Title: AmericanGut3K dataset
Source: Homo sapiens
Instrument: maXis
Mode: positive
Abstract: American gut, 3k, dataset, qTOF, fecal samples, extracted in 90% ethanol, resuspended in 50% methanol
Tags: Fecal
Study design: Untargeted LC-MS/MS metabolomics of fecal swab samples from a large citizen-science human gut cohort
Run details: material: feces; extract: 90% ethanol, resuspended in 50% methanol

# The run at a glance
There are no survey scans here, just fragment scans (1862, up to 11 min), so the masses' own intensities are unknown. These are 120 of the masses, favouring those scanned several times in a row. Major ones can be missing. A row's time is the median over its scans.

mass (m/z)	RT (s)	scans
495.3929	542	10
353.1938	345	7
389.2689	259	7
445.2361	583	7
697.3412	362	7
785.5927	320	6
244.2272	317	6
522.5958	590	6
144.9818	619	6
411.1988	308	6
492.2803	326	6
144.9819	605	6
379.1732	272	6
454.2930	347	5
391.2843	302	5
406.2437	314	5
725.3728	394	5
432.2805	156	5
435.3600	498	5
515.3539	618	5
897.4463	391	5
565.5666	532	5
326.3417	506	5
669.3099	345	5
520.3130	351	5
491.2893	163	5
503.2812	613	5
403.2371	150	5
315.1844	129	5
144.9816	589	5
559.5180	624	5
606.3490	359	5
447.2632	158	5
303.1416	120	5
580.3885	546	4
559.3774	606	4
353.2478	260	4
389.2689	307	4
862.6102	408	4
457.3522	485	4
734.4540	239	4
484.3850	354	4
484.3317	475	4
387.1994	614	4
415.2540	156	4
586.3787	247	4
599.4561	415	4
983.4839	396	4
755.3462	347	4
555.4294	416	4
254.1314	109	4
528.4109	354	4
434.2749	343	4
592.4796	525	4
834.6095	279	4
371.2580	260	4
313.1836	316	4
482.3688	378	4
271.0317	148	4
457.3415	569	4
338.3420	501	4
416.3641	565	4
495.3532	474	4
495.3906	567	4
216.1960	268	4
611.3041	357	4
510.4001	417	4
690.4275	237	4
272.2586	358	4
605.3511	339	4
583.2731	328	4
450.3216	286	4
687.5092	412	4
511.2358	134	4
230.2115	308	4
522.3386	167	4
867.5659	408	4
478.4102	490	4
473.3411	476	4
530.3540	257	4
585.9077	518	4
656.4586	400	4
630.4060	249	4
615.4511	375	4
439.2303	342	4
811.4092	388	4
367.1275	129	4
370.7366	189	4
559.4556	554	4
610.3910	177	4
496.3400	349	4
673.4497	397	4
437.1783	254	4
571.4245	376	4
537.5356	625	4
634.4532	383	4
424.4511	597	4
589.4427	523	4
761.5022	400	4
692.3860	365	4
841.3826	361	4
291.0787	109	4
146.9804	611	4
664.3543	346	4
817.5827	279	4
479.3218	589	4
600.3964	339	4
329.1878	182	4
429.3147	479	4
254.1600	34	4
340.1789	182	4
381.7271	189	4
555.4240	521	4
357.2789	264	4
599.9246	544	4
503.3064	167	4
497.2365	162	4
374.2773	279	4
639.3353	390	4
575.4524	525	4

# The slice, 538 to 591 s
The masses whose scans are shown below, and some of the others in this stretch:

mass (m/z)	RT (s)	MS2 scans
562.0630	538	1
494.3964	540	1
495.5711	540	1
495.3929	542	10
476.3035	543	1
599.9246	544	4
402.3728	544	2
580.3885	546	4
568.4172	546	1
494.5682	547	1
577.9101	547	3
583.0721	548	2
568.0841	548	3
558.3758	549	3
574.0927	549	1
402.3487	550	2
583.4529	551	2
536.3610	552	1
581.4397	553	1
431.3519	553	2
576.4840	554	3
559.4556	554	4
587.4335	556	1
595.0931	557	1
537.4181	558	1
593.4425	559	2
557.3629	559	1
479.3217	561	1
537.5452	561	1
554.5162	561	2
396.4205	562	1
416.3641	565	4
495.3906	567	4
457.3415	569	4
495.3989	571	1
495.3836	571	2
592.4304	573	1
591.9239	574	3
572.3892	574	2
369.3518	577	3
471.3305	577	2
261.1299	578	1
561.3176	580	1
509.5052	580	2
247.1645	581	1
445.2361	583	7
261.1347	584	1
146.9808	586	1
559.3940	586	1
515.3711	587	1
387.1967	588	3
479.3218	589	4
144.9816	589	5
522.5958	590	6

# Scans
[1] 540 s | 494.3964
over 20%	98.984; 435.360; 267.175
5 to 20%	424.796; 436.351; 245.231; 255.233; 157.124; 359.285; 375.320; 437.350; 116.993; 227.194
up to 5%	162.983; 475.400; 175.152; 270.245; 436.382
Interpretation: Tentative composition C26H57NO5P+. A better scan would help confirm this.
Assigned peaks: 435.360: C24H52O4P+ loss of C2H5NO; 255.233: C16H31O2+; 98.984: H4O4P+

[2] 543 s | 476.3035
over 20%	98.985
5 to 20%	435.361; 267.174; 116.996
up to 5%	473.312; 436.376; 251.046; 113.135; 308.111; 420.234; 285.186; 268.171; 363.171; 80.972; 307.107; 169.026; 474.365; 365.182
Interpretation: Tentative composition C28H44O4P+. What was isolated is the M+1 isotope of that ion.

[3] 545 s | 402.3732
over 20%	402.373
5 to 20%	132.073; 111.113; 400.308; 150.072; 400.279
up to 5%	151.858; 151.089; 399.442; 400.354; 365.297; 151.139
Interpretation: Tentative composition C27H48NO+. A better scan would help confirm this.

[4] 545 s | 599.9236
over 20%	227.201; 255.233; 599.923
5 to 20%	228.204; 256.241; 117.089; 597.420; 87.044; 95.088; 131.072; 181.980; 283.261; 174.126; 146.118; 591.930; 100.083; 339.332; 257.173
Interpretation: Small ions: 146.118 C7H16NO2+, 87.044 C4H7O2+. Formula: undetermined. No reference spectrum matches.

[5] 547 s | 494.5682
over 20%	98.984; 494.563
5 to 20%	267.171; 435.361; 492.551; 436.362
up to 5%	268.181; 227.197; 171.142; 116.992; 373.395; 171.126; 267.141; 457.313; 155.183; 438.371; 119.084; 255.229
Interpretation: Tentative composition C34H72N+. A better scan would help confirm this. Some main peaks are unassigned, so the spectrum may be mixed.

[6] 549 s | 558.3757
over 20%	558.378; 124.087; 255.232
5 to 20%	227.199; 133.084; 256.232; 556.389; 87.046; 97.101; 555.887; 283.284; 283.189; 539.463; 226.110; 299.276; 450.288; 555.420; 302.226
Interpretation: Small ions: 97.101 C7H13+. Formula: undetermined. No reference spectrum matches.

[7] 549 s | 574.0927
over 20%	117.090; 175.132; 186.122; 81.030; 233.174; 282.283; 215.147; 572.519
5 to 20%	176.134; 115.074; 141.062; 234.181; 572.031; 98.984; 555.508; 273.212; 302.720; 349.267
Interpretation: Formula: undetermined. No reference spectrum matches.

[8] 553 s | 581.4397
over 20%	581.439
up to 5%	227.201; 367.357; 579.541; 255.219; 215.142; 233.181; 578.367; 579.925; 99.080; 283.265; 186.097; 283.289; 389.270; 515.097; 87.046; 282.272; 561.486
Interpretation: Tentative composition C32H62NaO7+. A better scan would help confirm this.

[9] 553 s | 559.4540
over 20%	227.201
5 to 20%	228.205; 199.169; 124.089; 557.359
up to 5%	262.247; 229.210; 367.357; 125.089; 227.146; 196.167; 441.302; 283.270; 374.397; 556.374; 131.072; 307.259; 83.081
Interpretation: Tentative composition C32H63O7+. A better scan would help confirm this.
Assigned peaks: 227.201: C14H27O2+; 199.169: C12H23O2+
Possible structures for C32H62O7 [M+H]+ (probability): CCCCCCCCCCCC(=O)OCCOCCOCCOCCOC(=O)CCCCCCCCCCC (18%); something else (82%)

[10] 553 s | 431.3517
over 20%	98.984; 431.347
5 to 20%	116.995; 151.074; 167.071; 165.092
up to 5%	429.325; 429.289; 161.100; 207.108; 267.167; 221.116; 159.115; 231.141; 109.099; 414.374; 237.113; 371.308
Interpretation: Tentative composition C28H47O3+. A better scan would help confirm this. Some main peaks are unassigned, so the spectrum may be mixed.

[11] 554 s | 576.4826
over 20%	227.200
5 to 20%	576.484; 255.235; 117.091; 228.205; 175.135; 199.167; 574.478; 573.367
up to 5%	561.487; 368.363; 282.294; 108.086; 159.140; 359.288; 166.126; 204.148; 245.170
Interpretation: Tentative composition C32H66NO7+. A better scan would help confirm this.
Assigned peaks: 576.484: C32H66NO7+ (precursor); 227.200: C14H27O2+; 117.091: C6H13O2+

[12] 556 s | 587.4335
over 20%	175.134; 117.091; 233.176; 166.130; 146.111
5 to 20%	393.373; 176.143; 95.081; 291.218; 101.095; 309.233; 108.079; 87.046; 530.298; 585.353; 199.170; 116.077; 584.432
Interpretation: Tentative composition C36H59O6+. A better scan would help confirm this.
Assigned peaks: 393.373: C26H49O2+ loss of C10H10O4; 175.134: C9H19O3+; 117.091: C6H13O2+; 101.095: C6H13O+

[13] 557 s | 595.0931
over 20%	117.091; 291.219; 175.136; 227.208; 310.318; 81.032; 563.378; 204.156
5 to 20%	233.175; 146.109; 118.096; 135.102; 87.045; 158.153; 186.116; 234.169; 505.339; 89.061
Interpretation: Small ions: 135.102 C6H15O3+, 117.091 C6H13O2+, 89.061 C4H9O2+, 87.045 C4H7O2+. Formula: undetermined. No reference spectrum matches.

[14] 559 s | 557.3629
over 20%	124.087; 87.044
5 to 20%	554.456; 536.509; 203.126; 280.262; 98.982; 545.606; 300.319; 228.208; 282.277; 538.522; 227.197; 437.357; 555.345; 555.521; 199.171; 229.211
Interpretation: Small ions: 87.044 C4H7O2+. Formula: undetermined. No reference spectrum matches.

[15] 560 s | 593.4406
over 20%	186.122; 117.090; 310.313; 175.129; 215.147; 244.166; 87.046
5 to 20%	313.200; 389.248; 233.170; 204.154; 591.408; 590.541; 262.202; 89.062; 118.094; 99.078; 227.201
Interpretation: Tentative composition C30H61N2O9+. A better scan would help confirm this.

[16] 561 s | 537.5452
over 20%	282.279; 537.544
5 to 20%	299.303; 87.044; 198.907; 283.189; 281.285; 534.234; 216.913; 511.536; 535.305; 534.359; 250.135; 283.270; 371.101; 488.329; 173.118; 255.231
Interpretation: Small ions: 173.118 C9H17O3+, 87.044 C4H7O2+. Formula: undetermined. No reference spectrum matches.

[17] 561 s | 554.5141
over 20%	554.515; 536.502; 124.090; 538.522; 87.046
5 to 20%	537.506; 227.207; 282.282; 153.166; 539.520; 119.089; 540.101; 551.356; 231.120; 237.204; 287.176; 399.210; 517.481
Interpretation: The ion is C34H68NO4+.

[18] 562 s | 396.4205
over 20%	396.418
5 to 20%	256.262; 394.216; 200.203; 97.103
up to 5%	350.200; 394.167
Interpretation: Tentative composition C26H54NO+.

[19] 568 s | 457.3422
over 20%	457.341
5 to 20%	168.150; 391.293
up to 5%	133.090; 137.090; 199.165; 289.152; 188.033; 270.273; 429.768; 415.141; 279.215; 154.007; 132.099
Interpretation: Tentative composition C28H45N2O3+.

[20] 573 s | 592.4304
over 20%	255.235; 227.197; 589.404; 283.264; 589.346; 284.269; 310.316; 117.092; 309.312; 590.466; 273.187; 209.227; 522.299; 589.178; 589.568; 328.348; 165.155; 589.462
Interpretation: Small ions: 117.092 C6H13O2+. Formula: undetermined. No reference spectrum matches.

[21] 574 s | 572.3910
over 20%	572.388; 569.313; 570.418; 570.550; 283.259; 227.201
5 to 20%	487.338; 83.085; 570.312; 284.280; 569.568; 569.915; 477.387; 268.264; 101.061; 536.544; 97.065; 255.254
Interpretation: Small ions: 97.065 C6H9O+, 83.085 C6H11+. Formula: undetermined. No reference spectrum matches.

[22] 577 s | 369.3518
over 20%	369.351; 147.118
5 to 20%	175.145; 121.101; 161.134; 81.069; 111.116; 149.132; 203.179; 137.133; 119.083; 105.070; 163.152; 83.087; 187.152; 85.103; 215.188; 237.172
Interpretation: The ion is C27H45+.

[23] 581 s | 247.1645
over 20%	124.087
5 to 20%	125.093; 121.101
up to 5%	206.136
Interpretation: The ion is C11H23N2O4+. A better scan would help confirm this.
Assigned peaks: 121.101: C9H13+

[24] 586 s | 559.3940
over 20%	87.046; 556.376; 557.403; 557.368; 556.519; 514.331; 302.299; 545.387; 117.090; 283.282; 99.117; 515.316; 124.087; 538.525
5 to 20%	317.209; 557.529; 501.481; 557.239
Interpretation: Small ions: 99.117 C7H15+. Formula: undetermined. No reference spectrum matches.

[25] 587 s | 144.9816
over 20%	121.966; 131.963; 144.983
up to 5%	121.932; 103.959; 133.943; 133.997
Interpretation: Reads as inorganic or metal-containing ion.

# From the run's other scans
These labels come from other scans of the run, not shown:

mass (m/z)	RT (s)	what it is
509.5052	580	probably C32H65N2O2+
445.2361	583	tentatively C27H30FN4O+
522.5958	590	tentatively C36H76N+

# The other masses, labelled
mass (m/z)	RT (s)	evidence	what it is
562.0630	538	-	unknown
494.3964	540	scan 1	tentatively C26H57NO5P+
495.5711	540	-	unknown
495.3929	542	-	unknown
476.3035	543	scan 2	perhaps an isotope peak of C28H44O4P+
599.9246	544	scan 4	unknown
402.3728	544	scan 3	tentatively C27H48NO+
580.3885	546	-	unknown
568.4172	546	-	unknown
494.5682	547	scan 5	tentatively C34H72N+ (the spectrum may be mixed)
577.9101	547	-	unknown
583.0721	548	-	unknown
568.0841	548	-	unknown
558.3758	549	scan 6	unknown
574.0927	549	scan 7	unknown
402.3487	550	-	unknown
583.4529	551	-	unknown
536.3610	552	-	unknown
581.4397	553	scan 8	tentatively C32H62NaO7+
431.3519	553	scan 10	tentatively C28H47O3+ (the spectrum may be mixed)
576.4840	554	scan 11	tentatively C32H66NO7+
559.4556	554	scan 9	tentatively C32H63O7+
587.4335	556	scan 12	tentatively C36H59O6+
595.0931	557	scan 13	unknown
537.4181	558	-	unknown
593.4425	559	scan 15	tentatively C30H61N2O9+
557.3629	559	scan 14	unknown
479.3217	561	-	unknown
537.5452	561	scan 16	unknown
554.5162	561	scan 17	probably C34H68NO4+
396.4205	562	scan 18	tentatively C26H54NO+
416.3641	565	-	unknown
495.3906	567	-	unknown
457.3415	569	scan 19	tentatively C28H45N2O3+
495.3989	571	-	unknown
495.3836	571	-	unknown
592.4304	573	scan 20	unknown
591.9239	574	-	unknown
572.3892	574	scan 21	unknown
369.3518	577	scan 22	probably C27H45+
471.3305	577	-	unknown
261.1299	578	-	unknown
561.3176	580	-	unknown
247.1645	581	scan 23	probably C11H23N2O4+
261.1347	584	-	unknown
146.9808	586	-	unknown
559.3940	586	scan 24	unknown
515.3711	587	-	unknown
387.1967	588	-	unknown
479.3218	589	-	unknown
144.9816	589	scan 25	probably an inorganic or metal-containing ion